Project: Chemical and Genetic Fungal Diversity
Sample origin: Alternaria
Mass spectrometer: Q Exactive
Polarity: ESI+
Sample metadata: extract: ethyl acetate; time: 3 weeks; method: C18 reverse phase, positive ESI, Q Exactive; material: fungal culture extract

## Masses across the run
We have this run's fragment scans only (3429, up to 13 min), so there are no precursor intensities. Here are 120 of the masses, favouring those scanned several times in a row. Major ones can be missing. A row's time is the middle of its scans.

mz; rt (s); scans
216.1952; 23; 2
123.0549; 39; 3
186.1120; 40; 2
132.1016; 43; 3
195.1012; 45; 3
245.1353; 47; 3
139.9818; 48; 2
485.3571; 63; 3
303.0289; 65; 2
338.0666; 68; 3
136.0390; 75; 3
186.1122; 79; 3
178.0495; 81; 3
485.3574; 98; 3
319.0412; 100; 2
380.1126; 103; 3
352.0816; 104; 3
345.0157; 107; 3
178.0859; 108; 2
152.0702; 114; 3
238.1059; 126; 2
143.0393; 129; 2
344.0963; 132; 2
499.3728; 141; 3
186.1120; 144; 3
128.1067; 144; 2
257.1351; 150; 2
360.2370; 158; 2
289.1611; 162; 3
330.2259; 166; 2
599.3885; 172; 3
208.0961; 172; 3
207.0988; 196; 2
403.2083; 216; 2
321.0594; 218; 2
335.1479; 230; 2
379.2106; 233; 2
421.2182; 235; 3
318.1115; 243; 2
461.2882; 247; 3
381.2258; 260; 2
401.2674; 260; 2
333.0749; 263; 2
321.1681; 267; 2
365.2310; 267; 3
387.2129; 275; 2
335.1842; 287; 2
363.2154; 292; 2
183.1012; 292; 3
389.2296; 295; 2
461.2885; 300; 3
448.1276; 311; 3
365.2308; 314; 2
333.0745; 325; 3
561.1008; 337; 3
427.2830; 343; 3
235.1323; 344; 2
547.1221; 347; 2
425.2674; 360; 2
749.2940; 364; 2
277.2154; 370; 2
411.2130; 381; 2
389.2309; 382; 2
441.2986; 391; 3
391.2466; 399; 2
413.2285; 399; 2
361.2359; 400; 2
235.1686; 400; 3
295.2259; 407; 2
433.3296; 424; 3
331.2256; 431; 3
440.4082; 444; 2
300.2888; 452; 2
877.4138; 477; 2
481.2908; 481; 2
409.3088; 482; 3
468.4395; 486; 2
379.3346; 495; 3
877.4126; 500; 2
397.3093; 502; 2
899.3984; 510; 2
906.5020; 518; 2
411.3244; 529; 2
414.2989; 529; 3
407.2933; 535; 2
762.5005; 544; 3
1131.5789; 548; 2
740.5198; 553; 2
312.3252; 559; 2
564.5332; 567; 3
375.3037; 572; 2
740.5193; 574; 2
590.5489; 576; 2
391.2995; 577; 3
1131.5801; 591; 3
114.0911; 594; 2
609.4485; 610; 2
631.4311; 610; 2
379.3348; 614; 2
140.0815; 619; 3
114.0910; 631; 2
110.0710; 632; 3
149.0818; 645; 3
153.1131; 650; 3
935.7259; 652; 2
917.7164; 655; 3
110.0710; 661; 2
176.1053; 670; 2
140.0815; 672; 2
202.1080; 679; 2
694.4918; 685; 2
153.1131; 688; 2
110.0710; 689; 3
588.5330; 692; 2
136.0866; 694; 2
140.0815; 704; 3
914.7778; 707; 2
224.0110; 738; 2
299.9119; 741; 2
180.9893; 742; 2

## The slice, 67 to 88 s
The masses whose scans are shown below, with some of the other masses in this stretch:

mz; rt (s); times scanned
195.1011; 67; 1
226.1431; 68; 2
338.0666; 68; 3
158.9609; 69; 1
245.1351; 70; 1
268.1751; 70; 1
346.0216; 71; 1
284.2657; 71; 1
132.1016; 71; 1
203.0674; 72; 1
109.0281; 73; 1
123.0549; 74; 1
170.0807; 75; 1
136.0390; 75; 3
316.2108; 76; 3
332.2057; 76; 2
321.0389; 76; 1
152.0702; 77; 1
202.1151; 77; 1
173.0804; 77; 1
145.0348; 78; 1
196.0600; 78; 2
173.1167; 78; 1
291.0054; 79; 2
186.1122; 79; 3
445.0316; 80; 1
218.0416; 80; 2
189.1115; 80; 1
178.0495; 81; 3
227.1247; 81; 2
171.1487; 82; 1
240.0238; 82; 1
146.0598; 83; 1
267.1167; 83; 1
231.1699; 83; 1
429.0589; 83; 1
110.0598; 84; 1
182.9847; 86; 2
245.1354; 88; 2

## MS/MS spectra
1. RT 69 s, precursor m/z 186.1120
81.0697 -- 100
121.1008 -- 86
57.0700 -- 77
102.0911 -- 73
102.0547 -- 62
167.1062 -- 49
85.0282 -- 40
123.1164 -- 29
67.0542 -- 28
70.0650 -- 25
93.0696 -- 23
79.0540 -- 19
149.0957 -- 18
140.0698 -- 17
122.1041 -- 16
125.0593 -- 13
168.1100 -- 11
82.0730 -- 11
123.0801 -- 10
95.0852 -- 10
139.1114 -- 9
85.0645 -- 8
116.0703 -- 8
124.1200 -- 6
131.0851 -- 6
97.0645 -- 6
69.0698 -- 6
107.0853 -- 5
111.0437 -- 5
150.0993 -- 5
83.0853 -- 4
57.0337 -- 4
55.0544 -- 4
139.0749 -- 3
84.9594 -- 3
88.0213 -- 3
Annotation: C9H16NO3+; most likely C9H15NO3 as [M+H]+. No structure assigned. This scan alone may not settle the call.
Peak assignments:
- 57.0700 C4H9+
- 67.0542 C5H7+
- 69.0698 C5H9+
- 70.0650 C4H8N+
- 79.0540 C6H7+
- 81.0697 C6H9+
- 85.0282 C4H5O2+
- 85.0645 C5H9O+
- 93.0696 C7H9+ loss of C2H7NO3
- 95.0852 C7H11+ loss of C2H5NO3
- 97.0645 C6H9O+ loss of C3H7NO2
- 102.0547 C4H8NO2+ loss of C5H8O
- 102.0911 C5H12NO+ loss of C4H4O2
- 107.0853 C8H11+ loss of CH5NO3
- 111.0437 C6H7O2+ loss of C3H9NO
- 116.0703 C5H10NO2+ loss of C4H6O
- 123.0801 C8H11O+ loss of CH5NO2
- 125.0593 C7H9O2+ loss of C2H7NO
- 140.0698 C7H10NO2+ loss of C2H6O
Possible structures for C9H15NO3 [M+H]+ (probability):
- CC(=O)CC(=O)NC(=O)CC(C)C (in silico) 6%
- 2-methyl-N-(3-oxobutanoyl)butanamide, CCC(C)C(=O)NC(=O)CC(C)=O 5%
- N-(3-oxobutanoyl)pentanamide, CCCCC(=O)NC(=O)CC(C)=O 4%
- not listed 85%

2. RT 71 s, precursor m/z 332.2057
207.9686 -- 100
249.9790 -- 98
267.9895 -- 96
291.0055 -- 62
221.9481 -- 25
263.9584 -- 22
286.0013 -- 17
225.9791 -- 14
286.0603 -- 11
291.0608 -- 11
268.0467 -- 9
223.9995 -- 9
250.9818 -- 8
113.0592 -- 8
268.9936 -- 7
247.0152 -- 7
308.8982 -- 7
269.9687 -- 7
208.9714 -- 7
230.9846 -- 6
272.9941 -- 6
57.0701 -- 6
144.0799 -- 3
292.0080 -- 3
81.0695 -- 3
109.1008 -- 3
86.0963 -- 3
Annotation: Tentative composition C16H30NO6+. This scan alone may not settle the call. Much of the strong signal is not assigned to this ion.

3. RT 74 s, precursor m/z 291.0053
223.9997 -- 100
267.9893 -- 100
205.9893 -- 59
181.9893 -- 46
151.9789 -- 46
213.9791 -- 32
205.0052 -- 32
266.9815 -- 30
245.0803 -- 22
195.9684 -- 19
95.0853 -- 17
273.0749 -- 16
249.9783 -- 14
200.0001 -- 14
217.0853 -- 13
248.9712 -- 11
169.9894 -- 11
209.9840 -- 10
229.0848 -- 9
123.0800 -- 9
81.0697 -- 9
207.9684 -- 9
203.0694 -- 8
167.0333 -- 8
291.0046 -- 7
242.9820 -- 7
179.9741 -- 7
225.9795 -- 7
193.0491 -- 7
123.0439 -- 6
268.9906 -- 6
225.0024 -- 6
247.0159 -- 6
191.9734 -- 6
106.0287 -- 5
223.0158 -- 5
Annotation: Probably not a sample metabolite as such: iron adduct ion, FeC11H11N2O4+.

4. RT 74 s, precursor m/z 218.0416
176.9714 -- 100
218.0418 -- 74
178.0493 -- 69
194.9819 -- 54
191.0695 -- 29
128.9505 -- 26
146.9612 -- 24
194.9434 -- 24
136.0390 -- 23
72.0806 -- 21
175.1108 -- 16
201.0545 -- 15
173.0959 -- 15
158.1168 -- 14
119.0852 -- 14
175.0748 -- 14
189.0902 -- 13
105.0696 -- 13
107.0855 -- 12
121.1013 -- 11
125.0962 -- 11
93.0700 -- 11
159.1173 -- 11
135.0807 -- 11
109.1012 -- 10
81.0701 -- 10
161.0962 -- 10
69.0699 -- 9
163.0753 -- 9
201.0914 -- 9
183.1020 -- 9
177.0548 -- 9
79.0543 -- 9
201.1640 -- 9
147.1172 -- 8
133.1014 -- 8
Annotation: C9H9NNaO4+; most likely C9H9NO4 as [M+Na]+. No structure assigned.

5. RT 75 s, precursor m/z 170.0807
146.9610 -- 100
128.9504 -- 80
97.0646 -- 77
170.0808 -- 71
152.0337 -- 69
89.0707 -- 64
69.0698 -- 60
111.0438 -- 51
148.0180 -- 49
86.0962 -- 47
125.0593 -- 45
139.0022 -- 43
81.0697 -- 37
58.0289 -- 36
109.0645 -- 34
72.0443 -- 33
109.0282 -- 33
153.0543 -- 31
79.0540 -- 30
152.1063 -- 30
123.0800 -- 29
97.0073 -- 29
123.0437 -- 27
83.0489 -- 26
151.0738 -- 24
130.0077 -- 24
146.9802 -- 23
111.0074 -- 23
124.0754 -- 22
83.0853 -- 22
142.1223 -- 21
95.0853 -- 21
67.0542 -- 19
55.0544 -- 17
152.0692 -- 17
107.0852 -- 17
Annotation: Ion formula C8H12NO3+; adduct and structure open.
Peak assignments:
- 55.0544 C4H7+
- 58.0289 C2H4NO+
- 67.0542 C5H7+
- 69.0698 C5H9+
- 72.0443 C3H6NO+ loss of C5H6O2
- 79.0540 C6H7+ loss of C2H5NO3
- 81.0697 C6H9+ loss of C2H3NO3
- 83.0489 C5H7O+ loss of C3H5NO2
- 83.0853 C6H11+ loss of C2HNO3
- 86.0962 C5H12N+ loss of C3O3
- 95.0853 C7H11+ loss of CHNO3
- 97.0646 C6H9O+ loss of C2H3NO2
- 109.0282 C6H5O2+ loss of C2H7NO
- 109.0645 C7H9O+ loss of CH3NO2
- 111.0074 C5H3O3+ loss of C3H9N
- 111.0438 C6H7O2+ loss of C2H5NO
- 123.0437 C7H7O2+ loss of CH5NO
- 124.0754 C7H10NO+ loss of CH2O2
- 125.0593 C7H9O2+ loss of CH3NO
- 152.0692 C8H10NO2+ loss of H2O
- 153.0543 C8H9O3+ loss of NH3
- 170.0808 precursor

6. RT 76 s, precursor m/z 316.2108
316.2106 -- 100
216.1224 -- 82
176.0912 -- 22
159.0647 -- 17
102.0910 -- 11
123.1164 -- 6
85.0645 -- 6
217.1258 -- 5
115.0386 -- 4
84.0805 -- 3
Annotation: Tentatively COC(=O)CCC(=O)OCCN1C(C)(C)CC(O)CC1(C)C (C16H29NO5, [M+H]+).
Peak assignments:
- 85.0645 C5H9O+
- 102.0910 C5H12NO+
- 115.0386 C5H7O3+
- 123.1164 C9H15+
- 159.0647 C7H11O4+
- 176.0912 C7H14NO4+
- 216.1224 C10H18NO4+
- 316.2106 precursor
Possible structures for C16H29NO5 [M+H]+ (probability):
- COC(=O)CCC(=O)OCCN1C(C)(C)CC(O)CC1(C)C 66%
- C=C(CC(=O)OC)OOCCN1C(C)(C)CC(O)CC1(C)C 6%
- COC(=O)CCC(=O)OCCN1C(C)(C)CCC(O)C1(C)C 3%
- not listed 25%

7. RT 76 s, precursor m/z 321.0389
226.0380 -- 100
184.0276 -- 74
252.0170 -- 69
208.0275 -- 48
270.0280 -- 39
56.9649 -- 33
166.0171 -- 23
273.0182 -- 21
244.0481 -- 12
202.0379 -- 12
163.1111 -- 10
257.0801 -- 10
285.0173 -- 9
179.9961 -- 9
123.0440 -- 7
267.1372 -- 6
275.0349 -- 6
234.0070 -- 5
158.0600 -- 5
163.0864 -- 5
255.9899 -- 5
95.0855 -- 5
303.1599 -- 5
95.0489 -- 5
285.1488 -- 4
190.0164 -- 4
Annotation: Reads as metal adduct ion.

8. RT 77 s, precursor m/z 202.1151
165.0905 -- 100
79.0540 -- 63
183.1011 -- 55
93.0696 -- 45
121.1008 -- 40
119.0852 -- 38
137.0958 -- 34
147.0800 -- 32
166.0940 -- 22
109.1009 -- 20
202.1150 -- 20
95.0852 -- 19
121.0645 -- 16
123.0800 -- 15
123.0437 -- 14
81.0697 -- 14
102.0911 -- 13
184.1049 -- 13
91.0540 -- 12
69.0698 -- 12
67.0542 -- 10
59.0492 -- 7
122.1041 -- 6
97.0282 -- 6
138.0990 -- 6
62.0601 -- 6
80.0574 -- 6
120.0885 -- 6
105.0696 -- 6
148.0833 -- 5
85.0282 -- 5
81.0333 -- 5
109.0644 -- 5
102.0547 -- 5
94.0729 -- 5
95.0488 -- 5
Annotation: C10H17O4+; most likely C10H16O4 as [M+H]+. No structure assigned. What was isolated is the M+1 isotope of that ion.

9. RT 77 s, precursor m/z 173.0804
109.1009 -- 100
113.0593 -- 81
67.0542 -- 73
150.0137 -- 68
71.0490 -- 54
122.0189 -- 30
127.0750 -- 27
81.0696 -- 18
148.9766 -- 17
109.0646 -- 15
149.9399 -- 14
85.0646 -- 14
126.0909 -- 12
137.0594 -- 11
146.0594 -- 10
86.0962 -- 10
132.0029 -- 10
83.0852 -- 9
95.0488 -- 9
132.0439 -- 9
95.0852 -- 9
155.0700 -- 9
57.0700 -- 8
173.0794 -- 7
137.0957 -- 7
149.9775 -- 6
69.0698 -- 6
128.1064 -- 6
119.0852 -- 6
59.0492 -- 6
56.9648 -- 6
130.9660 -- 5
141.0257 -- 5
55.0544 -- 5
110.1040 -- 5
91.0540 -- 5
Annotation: Precursor loses 2 H2O to 137.0594, CH2O2 to 127.0750, C2H4O2 to 113.0593, CH2O2 + H2O to 109.0646. Low-mass fragments fit 155.0700 C8H11O3+, 127.0750 C7H11O2+, 119.0852 C9H11+, 113.0593 C6H9O2+, 109.0646 C7H9O+, 95.0852 C7H11+, 95.0488 C6H7O+, 85.0646 C5H9O+, 83.0852 C6H11+, 81.0696 C6H9+, 71.0490 C4H7O+, 69.0698 C5H9+, 67.0542 C5H7+, 59.0492 C3H7O+, 57.0700 C4H9+, 55.0544 C4H7+.

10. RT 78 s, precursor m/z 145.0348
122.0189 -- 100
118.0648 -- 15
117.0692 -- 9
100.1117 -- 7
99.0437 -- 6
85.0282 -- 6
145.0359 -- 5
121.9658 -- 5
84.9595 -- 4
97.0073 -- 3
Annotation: Low-mass fragments fit 99.0437 C5H7O2+, 85.0282 C4H5O2+.

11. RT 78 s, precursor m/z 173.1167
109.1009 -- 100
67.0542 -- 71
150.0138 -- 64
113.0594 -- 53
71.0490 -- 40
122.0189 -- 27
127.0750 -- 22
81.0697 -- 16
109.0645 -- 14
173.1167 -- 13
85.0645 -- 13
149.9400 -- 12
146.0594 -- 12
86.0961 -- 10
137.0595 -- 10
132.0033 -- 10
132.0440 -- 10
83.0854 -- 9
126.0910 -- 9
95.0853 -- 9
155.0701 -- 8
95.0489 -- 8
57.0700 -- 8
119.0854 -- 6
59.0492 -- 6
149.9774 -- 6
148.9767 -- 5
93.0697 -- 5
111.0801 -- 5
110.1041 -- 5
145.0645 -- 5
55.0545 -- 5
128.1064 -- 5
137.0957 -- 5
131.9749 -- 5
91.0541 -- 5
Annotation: Precursor loses C2H6O to 127.0750, CH2O2 + H2O to 109.1009. Low-mass fragments fit 127.0750 C7H11O2+, 126.0910 C7H12NO+, 113.0594 C6H9O2+, 109.1009 C8H13+, 95.0853 C7H11+, 85.0645 C5H9O+, 83.0854 C6H11+, 81.0697 C6H9+, 71.0490 C4H7O+, 67.0542 C5H7+, 59.0492 C3H7O+, 57.0700 C4H9+.

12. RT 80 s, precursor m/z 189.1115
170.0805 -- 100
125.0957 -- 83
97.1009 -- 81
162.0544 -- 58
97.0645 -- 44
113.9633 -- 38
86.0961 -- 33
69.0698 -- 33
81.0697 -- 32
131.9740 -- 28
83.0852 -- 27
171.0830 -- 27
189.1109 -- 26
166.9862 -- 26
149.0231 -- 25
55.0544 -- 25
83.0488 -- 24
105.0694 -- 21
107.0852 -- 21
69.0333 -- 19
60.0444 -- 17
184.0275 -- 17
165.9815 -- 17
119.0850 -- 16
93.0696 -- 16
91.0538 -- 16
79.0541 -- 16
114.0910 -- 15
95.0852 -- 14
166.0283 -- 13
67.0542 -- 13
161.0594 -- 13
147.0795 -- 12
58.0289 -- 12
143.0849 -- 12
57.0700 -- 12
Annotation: Precursor loses CH2O2 + H2O to 125.0957, C5H8O4 to 57.0700. Low-mass fragments fit 125.0957 C8H13O+, 114.0910 C6H12NO+, 97.1009 C7H13+, 97.0645 C6H9O+, 95.0852 C7H11+, 86.0961 C5H12N+, 83.0852 C6H11+, 83.0488 C5H7O+, 81.0697 C6H9+, 69.0698 C5H9+, 69.0333 C4H5O+, 67.0542 C5H7+, 57.0700 C4H9+, 55.0544 C4H7+. Commonly read as 86.0961 (leucine or isoleucine immonium), though other structures fit.

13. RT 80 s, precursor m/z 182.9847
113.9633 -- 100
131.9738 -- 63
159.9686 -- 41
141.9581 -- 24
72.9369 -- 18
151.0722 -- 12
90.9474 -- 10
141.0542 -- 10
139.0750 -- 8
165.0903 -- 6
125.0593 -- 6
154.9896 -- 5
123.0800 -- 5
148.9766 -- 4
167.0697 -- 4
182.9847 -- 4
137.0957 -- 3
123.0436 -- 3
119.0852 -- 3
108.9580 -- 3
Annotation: Reads as inorganic or metal-containing ion.

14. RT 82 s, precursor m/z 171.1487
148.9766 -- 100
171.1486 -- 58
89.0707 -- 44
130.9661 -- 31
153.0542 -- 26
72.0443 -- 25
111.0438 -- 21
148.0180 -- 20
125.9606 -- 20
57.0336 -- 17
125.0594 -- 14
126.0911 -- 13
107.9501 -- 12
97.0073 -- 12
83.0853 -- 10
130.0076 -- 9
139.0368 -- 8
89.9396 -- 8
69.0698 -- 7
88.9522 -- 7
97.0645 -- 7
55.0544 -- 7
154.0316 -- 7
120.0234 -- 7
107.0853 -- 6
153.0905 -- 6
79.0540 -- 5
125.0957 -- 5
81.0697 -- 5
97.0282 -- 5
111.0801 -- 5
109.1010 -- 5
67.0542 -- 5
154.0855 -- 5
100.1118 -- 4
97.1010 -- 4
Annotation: Tentative composition C9H19N2O+. Much of the strong signal is not assigned to this ion.

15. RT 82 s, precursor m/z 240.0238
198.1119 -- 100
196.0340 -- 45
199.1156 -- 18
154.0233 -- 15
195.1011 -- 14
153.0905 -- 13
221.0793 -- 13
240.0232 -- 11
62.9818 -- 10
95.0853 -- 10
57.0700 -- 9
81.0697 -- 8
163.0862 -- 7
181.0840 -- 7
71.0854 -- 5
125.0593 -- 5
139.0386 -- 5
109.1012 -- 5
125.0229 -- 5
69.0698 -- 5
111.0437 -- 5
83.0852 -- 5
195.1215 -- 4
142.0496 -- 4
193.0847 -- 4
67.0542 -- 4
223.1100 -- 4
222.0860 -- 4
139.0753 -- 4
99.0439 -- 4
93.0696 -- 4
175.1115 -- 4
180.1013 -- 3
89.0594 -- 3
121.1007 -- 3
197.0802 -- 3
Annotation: Appears at about the same time as scan 4, and together they fit one molecule, C9H9NO4, as [M+Na]+ there and [M+2Na-H]+ here. From this scan alone: Precursor loses CO2 to 196.0340, C3H2O3 to 154.0233.

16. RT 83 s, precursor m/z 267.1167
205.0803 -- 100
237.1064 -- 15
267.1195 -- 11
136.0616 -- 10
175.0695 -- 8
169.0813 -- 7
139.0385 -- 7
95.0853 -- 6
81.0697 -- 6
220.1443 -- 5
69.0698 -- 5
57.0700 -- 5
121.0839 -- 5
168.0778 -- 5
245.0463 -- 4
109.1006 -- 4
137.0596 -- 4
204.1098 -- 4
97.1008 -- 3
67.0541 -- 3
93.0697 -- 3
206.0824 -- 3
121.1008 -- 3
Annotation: C8H16N6NaO3+; most likely C8H16N6O3 as [M+Na]+. No structure assigned. This scan alone may not settle the call.
Peak assignments:
- 57.0700 C4H9+
- 136.0616 C5H6N5+
- 205.0803 C6H10N6NaO+ loss of C2H6O2
- 237.1064 C7H14N6NaO2+ loss of CH2O
- 267.1195 precursor
Possible structures for C8H16N6O3 [M+Na]+ (probability):
- COCN(COC)c1nc(N)nc(NCO)n1 34%
- COCNc1nc(NCO)nc(NCOC)n1 7%
- COCNc1nc(N)nc(N(CO)COC)n1 4%
- not listed 55%

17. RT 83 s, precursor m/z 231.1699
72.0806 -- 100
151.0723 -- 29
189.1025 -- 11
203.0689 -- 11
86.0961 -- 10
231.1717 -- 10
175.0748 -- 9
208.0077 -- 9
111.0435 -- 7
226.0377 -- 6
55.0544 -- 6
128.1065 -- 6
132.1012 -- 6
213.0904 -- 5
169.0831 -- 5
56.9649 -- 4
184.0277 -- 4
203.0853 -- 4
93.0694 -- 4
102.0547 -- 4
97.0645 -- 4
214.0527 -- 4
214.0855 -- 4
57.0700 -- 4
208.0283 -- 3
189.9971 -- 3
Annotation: Tentatively H-Ile-Val-OH, CCC(C)C(N)C(=O)NC(C(=O)O)C(C)C or a related isomer (C11H22N2O3, [M+H]+). Class: Carboxylic acids and derivatives.
Peak assignments:
- 55.0544 C4H7+
- 72.0806 C4H10N+
- 86.0961 C5H12N+
- 111.0435 C6H7O2+
- 128.1065 C7H14NO+
- 132.1012 C6H14NO2+ loss of C5H9NO
- 231.1717 precursor

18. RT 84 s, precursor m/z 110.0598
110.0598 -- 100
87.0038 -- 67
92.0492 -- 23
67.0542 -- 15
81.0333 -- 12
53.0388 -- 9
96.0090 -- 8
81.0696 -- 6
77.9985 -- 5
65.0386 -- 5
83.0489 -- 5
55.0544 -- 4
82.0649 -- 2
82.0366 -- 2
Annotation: C6H8NO+; most likely C6H7NO as [M+H]+. No structure assigned.

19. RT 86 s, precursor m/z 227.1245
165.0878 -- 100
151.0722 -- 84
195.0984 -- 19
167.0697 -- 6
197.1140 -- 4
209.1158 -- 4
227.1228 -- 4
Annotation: Precursor loses CH4O to 195.0984. Formula candidates: C10H20NaO4+ 0.13.

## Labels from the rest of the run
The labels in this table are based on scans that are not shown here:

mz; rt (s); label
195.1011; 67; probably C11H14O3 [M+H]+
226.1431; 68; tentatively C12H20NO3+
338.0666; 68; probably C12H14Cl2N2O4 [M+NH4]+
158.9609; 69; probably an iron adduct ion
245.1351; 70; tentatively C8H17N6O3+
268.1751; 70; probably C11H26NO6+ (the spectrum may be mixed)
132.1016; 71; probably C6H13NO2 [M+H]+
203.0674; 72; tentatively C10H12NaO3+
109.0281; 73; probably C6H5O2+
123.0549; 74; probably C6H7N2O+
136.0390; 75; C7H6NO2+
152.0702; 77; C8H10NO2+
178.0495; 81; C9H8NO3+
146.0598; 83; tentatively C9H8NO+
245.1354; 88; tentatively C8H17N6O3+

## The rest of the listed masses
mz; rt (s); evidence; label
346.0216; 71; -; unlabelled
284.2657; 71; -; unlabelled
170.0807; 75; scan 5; C8H12NO3+
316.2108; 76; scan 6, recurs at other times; tentatively COC(=O)CCC(=O)OCCN1C(C)(C)CC(O)CC1(C)C, C16H29NO5 [M+H]+, usually a lab contaminant (perhaps background, or a peak's tail)
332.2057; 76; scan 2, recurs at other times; tentatively C16H30NO6+ (the spectrum may be mixed) (perhaps background, or a peak's tail)
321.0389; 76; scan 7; probably a metal adduct ion
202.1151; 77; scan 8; perhaps an isotope peak of C10H17O4+
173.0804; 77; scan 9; unlabelled
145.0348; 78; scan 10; unlabelled
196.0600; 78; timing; probably [M+H]+ of the molecule that gives 218.0416 (C9H9NO4)
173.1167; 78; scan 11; unlabelled
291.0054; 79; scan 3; probably an iron adduct ion
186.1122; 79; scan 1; probably C9H15NO3 [M+H]+
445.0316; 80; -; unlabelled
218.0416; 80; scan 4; probably C9H9NO4 [M+Na]+
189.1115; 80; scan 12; unlabelled
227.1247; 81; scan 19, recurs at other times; unlabelled (perhaps background, or a peak's tail)
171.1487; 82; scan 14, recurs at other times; tentatively C9H19N2O+ (the spectrum may be mixed) (perhaps background, or a peak's tail)
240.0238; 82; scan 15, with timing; probably [M+2Na-H]+ of the molecule that gives 218.0416 (C9H9NO4)
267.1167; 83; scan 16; probably C8H16N6O3 [M+Na]+
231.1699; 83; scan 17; tentatively H-Ile-Val-OH or an isomer, C11H22N2O3 [M+H]+
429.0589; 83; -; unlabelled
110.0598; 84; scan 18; probably C6H7NO [M+H]+
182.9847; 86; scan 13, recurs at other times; probably an inorganic or metal-containing ion (perhaps background, or a peak's tail)

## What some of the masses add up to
- At 80 s, 3 masses probably come from one molecule, C9H9NO4: 218.0416 [M+Na]+, 196.0600 [M+H]+ and 240.0238 [M+2Na-H]+.